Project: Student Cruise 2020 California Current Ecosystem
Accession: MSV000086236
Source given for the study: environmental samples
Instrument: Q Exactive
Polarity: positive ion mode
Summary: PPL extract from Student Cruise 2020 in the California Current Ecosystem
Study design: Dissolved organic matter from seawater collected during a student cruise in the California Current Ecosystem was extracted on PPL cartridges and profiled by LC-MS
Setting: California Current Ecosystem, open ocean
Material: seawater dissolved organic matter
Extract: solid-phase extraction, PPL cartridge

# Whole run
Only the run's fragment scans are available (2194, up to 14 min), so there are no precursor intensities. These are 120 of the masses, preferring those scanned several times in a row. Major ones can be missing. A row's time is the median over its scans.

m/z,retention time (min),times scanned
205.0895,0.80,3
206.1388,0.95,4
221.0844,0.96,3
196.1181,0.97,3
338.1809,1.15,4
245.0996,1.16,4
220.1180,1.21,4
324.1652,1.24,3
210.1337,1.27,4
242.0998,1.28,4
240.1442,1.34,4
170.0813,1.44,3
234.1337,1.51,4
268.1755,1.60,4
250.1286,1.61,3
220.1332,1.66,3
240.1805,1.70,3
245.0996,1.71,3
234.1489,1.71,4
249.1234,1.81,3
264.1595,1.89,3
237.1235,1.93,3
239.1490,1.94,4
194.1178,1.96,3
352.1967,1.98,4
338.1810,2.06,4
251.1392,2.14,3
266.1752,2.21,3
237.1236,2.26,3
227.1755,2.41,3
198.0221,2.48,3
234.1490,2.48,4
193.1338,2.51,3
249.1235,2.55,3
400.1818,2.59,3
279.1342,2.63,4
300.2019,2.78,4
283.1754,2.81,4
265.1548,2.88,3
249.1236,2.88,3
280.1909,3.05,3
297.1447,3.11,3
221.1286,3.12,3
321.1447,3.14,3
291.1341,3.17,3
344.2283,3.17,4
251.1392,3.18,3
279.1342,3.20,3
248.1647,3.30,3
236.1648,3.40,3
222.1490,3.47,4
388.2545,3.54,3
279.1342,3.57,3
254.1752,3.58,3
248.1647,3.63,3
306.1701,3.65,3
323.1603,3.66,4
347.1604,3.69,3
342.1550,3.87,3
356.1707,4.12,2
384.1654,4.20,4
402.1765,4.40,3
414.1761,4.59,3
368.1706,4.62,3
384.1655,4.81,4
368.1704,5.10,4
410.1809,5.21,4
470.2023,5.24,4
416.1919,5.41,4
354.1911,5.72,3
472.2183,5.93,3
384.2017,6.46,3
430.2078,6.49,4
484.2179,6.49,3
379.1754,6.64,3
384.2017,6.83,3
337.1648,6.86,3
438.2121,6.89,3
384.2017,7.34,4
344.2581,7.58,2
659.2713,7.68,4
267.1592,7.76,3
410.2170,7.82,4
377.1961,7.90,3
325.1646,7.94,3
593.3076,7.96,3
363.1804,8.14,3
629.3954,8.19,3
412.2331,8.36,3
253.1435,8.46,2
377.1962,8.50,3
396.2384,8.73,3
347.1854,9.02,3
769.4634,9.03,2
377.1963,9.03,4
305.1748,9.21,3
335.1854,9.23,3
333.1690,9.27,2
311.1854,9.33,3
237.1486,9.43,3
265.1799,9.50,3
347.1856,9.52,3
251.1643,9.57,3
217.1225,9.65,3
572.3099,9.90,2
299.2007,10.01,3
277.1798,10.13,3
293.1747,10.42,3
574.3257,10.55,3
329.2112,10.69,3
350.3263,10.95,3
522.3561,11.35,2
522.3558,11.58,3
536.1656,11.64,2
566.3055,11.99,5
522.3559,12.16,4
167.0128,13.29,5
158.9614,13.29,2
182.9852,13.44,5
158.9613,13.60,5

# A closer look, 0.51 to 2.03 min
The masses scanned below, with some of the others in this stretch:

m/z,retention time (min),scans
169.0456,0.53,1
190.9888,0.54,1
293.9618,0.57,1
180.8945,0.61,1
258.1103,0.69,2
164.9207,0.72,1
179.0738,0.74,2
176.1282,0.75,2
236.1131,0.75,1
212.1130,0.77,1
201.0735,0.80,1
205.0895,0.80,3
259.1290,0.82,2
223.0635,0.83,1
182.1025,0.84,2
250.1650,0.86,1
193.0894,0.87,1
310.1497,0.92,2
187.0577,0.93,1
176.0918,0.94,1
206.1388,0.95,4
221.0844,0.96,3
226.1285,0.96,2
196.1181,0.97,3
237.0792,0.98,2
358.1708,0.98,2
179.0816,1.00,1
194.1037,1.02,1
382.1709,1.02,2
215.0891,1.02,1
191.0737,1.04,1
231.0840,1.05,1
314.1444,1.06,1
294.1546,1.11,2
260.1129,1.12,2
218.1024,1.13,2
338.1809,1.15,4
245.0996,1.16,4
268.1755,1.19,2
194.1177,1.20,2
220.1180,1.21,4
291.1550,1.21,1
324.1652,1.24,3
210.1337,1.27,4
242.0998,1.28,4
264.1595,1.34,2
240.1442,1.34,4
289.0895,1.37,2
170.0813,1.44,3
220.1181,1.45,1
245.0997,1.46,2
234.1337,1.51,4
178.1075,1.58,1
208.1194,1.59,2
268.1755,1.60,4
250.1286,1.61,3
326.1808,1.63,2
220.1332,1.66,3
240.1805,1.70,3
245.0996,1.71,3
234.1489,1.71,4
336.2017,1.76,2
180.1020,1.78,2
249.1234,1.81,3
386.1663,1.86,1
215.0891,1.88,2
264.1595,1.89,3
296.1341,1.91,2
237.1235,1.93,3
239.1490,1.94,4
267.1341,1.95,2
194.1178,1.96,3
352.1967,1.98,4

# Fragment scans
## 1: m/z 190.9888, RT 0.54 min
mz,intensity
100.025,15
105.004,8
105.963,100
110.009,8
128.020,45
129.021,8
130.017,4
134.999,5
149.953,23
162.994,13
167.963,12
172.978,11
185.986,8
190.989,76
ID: Neutral losses: H2O to 172.978, CO to 162.994. No formula scored well. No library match.

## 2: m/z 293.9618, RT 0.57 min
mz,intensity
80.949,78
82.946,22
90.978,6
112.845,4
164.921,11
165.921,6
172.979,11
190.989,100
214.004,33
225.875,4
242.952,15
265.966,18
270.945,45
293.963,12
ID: Likely inorganic or metal-containing ion. Confidence 0.80.

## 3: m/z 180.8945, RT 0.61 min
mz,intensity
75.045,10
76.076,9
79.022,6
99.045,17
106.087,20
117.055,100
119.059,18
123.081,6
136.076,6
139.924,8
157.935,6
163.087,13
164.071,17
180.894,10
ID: No formula scored well. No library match.

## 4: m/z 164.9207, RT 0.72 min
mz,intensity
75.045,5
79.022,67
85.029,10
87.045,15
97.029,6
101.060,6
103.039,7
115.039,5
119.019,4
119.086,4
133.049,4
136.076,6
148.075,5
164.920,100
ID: No formula scored well. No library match.

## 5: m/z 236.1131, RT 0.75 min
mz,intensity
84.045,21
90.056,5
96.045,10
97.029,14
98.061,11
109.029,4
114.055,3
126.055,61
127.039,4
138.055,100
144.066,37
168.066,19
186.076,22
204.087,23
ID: [M+H]+ of C9H17NO6; probably Methyl 2-acetamido-2-deoxy-glucopyranoside, COC1OC(CO)C(O)C(O)C1NC(C)=O or a near isomer. Confidence 0.78. Class: Organooxygen compounds.
Peak formulas, by exact mass: 84.045: C4H6NO+; 90.056: C3H8NO2+; 96.045: C5H6NO+; 97.029: C5H5O2+; 98.061: C5H8NO+; 126.055: C6H8NO2+; 138.055: C7H8NO2+; 144.066: C6H10NO3+ (C3H8O3 lost); 168.066: C8H10NO3+; 186.076: C8H12NO4+; 204.087: C8H14NO5+ (CH4O lost)

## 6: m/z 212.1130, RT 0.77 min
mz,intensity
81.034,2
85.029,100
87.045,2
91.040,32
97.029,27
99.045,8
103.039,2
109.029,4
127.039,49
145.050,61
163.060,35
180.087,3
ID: [M+NH4]+ of C7H14O6; a weak lead is Methyl beta-galactoside, COC1OC(CO)C(O)C(O)C1O or something close to it. Confidence 0.51. Class: Organooxygen compounds.
Peak formulas, by exact mass: 85.029: C4H5O2+; 91.040: C3H7O3+; 97.029: C5H5O2+; 99.045: C5H7O2+; 109.029: C6H5O2+; 127.039: C6H7O3+; 145.050: C6H9O4+; 163.060: C6H11O5+

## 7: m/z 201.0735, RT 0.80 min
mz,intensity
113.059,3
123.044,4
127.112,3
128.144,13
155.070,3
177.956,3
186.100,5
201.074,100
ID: Composition C7H14NaO5+; not identified further. Another ion of the same compound would help confirm this.

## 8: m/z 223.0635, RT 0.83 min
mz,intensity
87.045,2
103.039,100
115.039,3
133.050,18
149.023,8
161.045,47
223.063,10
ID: By mass alone: 133.050 C5H9O4+, 103.039 C4H7O3+. No formula scored well. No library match.

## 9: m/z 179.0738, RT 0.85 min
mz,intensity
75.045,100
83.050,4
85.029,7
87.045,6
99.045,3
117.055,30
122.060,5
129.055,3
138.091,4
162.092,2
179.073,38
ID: Likely formula C7H15O3S ([M]+, ion C7H15O3S+). Confidence 0.86.
Peak formulas, by exact mass: 75.045: C3H7O2+; 85.029: C4H5O2+; 87.045: C4H7O2+ (C3H8OS lost); 117.055: C5H9O3+ (C2H6S lost); 179.073: C7H15O3S+ precursor
Candidates for C7H15O3S [M]+, with the chance of each: 8% (4-carboxy-3-hydroxybutyl)-dimethylsulfanium, C[S+](C)CCC(O)CC(=O)O; 7% COC(=O)CC(O)C[S+](C)C (in silico); 6% COC(=O)C(O)CC[S+](C)C (in silico); 79% none of these

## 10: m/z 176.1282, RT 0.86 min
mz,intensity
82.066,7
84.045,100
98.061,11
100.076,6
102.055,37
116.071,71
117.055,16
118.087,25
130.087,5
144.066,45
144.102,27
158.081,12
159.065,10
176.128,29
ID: Likely formula C8H17NO3 ([M+H]+, ion C8H18NO3+). Confidence 0.87.
Peak formulas, by exact mass: 82.066: C5H8N+; 84.045: C4H6NO+; 98.061: C5H8NO+; 100.076: C5H10NO+ (C3H8O2 lost); 102.055: C4H8NO2+ (C4H10O lost); 116.071: C5H10NO2+ (C3H8O lost); 117.055: C5H9O3+ (C3H9N lost); 118.087: C5H12NO2+ (C3H6O lost); 130.087: C6H12NO2+ (C2H6O lost); 144.102: C7H14NO2+ (CH4O lost); 176.128: C8H18NO3+ precursor

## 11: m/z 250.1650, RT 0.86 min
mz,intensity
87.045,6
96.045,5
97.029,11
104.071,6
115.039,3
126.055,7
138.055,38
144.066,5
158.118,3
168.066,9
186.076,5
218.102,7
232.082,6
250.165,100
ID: By mass alone: 158.118 C8H16NO2+, 104.071 C4H10NO2+, 87.045 C4H7O2+. No formula scored well. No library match.

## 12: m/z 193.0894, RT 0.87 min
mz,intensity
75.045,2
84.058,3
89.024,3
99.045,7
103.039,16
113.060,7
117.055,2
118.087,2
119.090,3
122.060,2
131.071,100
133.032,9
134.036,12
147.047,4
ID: Ion formula probably C8H17O3S+. Confidence 0.80.
Peak formulas, by exact mass: 99.045: C5H7O2+; 103.039: C4H7O3+ (C4H10S lost); 113.060: C6H9O2+; 131.071: C6H11O3+ (C2H6S lost); 133.032: C5H9O2S+ (C3H8O lost)

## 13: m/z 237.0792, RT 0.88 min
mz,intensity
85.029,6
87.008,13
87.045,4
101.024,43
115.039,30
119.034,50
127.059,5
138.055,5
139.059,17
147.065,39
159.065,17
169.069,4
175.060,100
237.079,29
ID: Formula candidates: C9H17O5S+, score 0.86. The first would be C9H16O5S as [M+H]+. Assuming C9H17O5S+: peaks explained: 175.060 C7H11O5+, 159.065 C7H11O4+, 147.065 C6H11O4+, 139.059 C8H11S+, 127.059 C7H11S+, 119.034 C4H7O4+, 115.039 C5H7O3+, 101.024 C4H5O3+, 87.045 C4H7O2+, 87.008 C3H3O3+, 85.029 C4H5O2+. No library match.

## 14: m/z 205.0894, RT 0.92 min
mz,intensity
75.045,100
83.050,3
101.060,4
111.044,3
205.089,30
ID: By mass alone: 75.045 C3H7O2+. Formula candidates: C9H17O3S+, score 0.89. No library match.

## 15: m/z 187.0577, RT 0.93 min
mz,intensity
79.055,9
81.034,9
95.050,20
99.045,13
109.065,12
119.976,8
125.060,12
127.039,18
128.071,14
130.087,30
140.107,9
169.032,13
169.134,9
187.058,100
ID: No formula scored well. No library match.

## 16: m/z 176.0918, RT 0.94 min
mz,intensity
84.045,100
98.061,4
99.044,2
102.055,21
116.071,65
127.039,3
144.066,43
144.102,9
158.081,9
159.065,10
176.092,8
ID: [M+H]+ of C7H13NO4; best candidate, uncertain: dimethyl 2-aminopentanedioate, COC(=O)CCC(N)C(=O)OC. Confidence 0.70. Class: Carboxylic acids and derivatives.
Peak formulas, by exact mass: 84.045: C4H6NO+ (C3H8O3 lost); 102.055: C4H8NO2+ (C3H6O2 lost); 116.071: C5H10NO2+ (C2H4O2 lost); 144.066: C6H10NO3+ (CH4O lost); 158.081: C7H12NO3+ (H2O lost); 159.065: C7H11O4+ (NH3 lost); 176.092: C7H14NO4+ precursor
Candidates for C7H13NO4 [M+H]+, with the chance of each: 70% dimethyl 2-aminopentanedioate, COC(=O)CCC(N)C(=O)OC; 30% none of these

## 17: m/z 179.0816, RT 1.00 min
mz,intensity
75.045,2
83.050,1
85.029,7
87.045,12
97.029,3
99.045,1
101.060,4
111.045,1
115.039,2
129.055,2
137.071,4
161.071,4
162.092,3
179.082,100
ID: Composition C9H11N2O2+; not identified further. Confidence 0.97.
Peak formulas, by exact mass: 75.045: C3H7O2+; 83.050: C5H7O+ (C4H4N2O lost); 85.029: C4H5O2+ (C5H6N2 lost); 87.045: C4H7O2+ (C5H4N2 lost); 97.029: C5H5O2+ (C4H6N2 lost); 99.045: C5H7O2+ (C4H4N2 lost); 101.060: C5H9O2+ (C4H2N2 lost); 111.045: C6H7O2+ (C3H4N2 lost); 137.071: C7H9N2O+ (C2H2O lost); 161.071: C9H9N2O+ (H2O lost); 179.082: C9H11N2O2+ precursor

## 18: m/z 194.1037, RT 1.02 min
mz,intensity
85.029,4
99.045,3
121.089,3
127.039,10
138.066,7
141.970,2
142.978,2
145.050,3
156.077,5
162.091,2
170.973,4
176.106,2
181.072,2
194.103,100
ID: By mass alone: 138.066 C6H8N3O+. No formula scored well. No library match.

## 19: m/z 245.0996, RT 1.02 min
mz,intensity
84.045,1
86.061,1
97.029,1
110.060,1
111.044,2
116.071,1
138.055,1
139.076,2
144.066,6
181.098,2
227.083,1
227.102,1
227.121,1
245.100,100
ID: By mass alone: 116.071 C5H10NO2+, 110.060 C6H8NO+, 86.061 C4H8NO+, 84.045 C4H6NO+. Often a marker: 84.045 (glutamate or glutamine fragment); isomers are possible. No formula scored well. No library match.

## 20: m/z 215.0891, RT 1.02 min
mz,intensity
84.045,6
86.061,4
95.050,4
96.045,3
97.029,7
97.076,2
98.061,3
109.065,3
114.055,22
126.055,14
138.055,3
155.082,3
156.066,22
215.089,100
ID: Ion formula probably C8H16NaO5+. Another ion of the same compound would help confirm this.

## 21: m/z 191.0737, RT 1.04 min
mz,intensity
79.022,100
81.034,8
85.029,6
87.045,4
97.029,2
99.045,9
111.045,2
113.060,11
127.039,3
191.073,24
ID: Precursor ion composition C8H15O3S+; no structure assigned.
Peak formulas, by exact mass: 79.022: C2H7OS+; 81.034: C5H5O+; 85.029: C4H5O2+; 87.045: C4H7O2+; 99.045: C5H7O2+ (C3H8OS lost); 113.060: C6H9O2+ (C2H6OS lost); 191.073: C8H15O3S+ precursor

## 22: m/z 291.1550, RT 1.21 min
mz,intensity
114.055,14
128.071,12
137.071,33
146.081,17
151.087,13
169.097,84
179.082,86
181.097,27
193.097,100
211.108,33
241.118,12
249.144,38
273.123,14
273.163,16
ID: Likely formula C12H22N2O6 ([M+H]+, ion C12H23N2O6+). Confidence 0.92.
Peak formulas, by exact mass: 114.055: C5H8NO2+; 128.071: C6H10NO2+; 137.071: C7H9N2O+; 146.081: C6H12NO3+; 151.087: C8H11N2O+; 169.097: C8H13N2O2+; 179.082: C9H11N2O2+; 181.097: C9H13N2O2+; 193.097: C10H13N2O2+; 211.108: C10H15N2O3+; 241.118: C11H17N2O4+; 249.144: C10H21N2O5+ (C2H2O lost)

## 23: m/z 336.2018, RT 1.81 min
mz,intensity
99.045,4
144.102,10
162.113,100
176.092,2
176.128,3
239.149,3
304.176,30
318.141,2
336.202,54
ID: Ion formula probably C15H30NO7+. Confidence 0.78.
Peak formulas, by exact mass: 144.102: C7H14NO2+; 162.113: C7H16NO3+; 304.176: C14H26NO6+ (CH4O lost); 336.202: C15H30NO7+ precursor

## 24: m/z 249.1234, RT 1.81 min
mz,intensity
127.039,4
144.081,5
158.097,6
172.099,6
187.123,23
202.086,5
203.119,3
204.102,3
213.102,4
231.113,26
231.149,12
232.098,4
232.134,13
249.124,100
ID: Composition C13H17N2O3+; not identified further. Confidence 0.99.
Peak formulas, by exact mass: 127.039: C6H7O3+; 144.081: C10H10N+; 158.097: C11H12N+ (C2H5NO3 lost); 172.099: C11H12N2+•; 187.123: C12H15N2+ (CH2O3 lost); 202.086: C12H12NO2+ (CH5NO lost); 203.119: C12H15N2O+ (CH2O2 lost); 204.102: C12H14NO2+ (CH3NO lost); 213.102: C13H13N2O+ (2 H2O lost); 231.113: C13H15N2O2+ (H2O lost); 232.098: C13H14NO3+ (NH3 lost); 249.124: C13H17N2O3+ precursor

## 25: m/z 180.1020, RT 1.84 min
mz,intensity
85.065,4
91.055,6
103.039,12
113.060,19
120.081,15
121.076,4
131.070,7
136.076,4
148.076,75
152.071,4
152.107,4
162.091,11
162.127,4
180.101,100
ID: Likely formula C10H13NO2 ([M+H]+, ion C10H14NO2+). Confidence 0.94.
Peak formulas, by exact mass: 85.065: C5H9O+ (C5H5NO lost); 91.055: C7H7+ (C3H7NO2 lost); 113.060: C6H9O2+ (C4H5N lost); 120.081: C8H10N+ (C2H4O2 lost); 136.076: C8H10NO+ (C2H4O lost); 148.076: C9H10NO+ (CH4O lost); 152.071: C8H10NO2+ (C2H4 lost); 152.107: C9H14NO+ (CO lost); 162.091: C10H12NO+ (H2O lost); 180.101: C10H14NO2+ precursor
Candidates for C10H13NO2 [M+H]+, with the chance of each: 19% Methyl 2-(dimethylamino)benzoate, COC(=O)c1ccccc1N(C)C; 81% none of these

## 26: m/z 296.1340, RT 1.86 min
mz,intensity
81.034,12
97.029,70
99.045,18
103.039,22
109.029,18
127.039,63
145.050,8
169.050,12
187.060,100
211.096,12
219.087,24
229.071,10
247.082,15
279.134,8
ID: Likely formula C11H18O8 ([M+NH4]+, ion C11H22NO8+). Confidence 0.97.
Peak formulas, by exact mass: 81.034: C5H5O+; 97.029: C5H5O2+; 99.045: C5H7O2+; 103.039: C4H7O3+; 109.029: C6H5O2+; 127.039: C6H7O3+; 145.050: C6H9O4+; 169.050: C8H9O4+; 187.060: C8H11O5+; 219.087: C9H15O6+ (C2H7NO2 lost); 229.071: C10H13O6+; 247.082: C10H15O7+

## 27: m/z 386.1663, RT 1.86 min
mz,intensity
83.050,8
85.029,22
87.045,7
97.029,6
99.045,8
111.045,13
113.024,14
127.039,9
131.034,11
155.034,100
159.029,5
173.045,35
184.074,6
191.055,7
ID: Likely formula C14H24O11 ([M+NH4]+, ion C14H28NO11+). Confidence 0.99. Class: Organooxygen compounds.
Peak formulas, by exact mass: 83.050: C5H7O+; 85.029: C4H5O2+; 87.045: C4H7O2+; 97.029: C5H5O2+; 99.045: C5H7O2+; 111.045: C6H7O2+; 113.024: C5H5O3+; 127.039: C6H7O3+; 131.034: C5H7O4+; 155.034: C7H7O4+; 159.029: C6H7O5+; 173.045: C7H9O5+; 191.055: C7H11O6+

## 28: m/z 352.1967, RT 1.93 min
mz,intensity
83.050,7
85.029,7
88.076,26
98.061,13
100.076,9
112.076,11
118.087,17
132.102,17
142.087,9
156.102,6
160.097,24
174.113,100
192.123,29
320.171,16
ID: Likely formula C15H29NO8 ([M+H]+, ion C15H30NO8+). Confidence 0.97. Class: Organooxygen compounds.
Peak formulas, by exact mass: 83.050: C5H7O+; 85.029: C4H5O2+; 88.076: C4H10NO+; 98.061: C5H8NO+; 100.076: C5H10NO+; 112.076: C6H10NO+; 118.087: C5H12NO2+; 132.102: C6H14NO2+; 142.087: C7H12NO2+; 156.102: C8H14NO2+; 160.097: C7H14NO3+; 174.113: C8H16NO3+; 192.123: C8H18NO4+; 320.171: C14H26NO7+ (CH4O lost)

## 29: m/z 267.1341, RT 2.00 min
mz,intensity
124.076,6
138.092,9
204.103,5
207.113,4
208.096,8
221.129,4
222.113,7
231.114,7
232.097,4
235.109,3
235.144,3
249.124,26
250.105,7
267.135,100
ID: Composition C13H19N2O4+; not identified further. Confidence 0.95.
Peak formulas, by exact mass: 124.076: C7H10NO+; 138.092: C8H12NO+; 204.103: C12H14NO2+ (CH5NO2 lost); 207.113: C11H15N2O2+ (C2H4O2 lost); 221.129: C12H17N2O2+ (CH2O2 lost); 222.113: C12H16NO3+ (CH3NO lost); 231.114: C13H15N2O2+ (2 H2O lost); 232.097: C13H14NO3+ (H2O + NH3 lost); 235.109: C12H15N2O3+ (CH4O lost); 249.124: C13H17N2O3+ (H2O lost); 267.135: C13H19N2O4+ precursor

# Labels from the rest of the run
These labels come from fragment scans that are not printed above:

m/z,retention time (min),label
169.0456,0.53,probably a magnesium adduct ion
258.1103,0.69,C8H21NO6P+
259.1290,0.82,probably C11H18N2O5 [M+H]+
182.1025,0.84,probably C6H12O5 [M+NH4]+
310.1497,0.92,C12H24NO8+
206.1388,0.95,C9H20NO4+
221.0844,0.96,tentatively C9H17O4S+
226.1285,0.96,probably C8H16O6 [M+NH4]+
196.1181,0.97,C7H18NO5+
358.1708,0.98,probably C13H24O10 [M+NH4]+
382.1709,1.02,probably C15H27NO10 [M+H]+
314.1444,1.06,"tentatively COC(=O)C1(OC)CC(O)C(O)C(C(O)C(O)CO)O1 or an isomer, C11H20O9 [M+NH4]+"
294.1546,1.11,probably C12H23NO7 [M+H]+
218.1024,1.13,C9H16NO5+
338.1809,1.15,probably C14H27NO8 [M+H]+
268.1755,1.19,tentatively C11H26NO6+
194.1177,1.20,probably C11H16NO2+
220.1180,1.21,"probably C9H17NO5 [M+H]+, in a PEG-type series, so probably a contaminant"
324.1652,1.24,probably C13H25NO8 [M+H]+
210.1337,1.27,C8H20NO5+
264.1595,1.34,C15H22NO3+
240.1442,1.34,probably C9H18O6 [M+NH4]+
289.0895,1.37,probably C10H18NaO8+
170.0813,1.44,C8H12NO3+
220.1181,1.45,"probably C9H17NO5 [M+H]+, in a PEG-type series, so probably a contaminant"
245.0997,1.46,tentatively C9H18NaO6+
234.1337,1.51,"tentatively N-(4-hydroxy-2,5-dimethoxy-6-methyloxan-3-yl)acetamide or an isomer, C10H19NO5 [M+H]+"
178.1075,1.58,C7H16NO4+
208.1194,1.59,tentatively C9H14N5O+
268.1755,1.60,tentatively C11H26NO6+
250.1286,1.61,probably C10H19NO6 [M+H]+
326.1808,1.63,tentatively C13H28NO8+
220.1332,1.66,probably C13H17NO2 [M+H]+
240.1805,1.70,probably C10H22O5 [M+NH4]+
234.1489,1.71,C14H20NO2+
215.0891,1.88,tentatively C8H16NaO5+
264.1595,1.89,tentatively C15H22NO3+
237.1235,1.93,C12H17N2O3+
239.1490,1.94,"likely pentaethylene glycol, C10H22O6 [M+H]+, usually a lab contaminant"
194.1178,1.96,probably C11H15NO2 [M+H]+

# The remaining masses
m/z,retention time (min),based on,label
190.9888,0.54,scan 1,unknown
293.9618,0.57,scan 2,probably an inorganic or metal-containing ion
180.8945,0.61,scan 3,unknown
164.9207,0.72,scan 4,unknown
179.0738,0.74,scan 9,probably C7H15O3S [M]+
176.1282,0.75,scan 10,probably C8H17NO3 [M+H]+
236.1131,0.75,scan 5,"likely Methyl 2-acetamido-2-deoxy-glucopyranoside or an isomer, C9H17NO6 [M+H]+"
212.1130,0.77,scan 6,"tentatively Methyl beta-galactoside or an isomer, C7H14O6 [M+NH4]+"
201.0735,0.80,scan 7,probably C7H14NaO5+
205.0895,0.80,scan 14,unknown
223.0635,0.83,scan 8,unknown
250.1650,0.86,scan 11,unknown
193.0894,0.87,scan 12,tentatively C8H17O3S+
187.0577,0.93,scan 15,unknown
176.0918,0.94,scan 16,"tentatively dimethyl 2-aminopentanedioate, C7H13NO4 [M+H]+, though it lies in a PEG-type series"
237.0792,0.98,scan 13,unknown
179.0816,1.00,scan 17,C9H11N2O2+
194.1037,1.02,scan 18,unknown
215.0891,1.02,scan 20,tentatively C8H16NaO5+
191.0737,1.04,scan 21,C8H15O3S+
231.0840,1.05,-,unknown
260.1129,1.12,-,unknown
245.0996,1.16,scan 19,unknown
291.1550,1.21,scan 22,probably C12H22N2O6 [M+H]+
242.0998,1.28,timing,"probably [M+Na]+ of the molecule that gives 220.1180 (C9H17NO5), in a PEG-type series, so probably a contaminant"
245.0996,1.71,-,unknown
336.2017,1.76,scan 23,tentatively C15H30NO7+
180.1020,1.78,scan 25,probably C10H13NO2 [M+H]+
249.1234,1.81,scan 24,C13H17N2O3+
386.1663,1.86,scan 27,probably C14H24O11 [M+NH4]+
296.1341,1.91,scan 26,probably C11H18O8 [M+NH4]+
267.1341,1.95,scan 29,C13H19N2O4+
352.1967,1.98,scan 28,probably C15H29NO8 [M+H]+

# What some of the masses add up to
- At 1.21 min, 2 masses probably come from one molecule, C9H17NO5, in a PEG-type series, so probably a contaminant: 220.1180 [M+H]+ and 242.0998 [M+Na]+.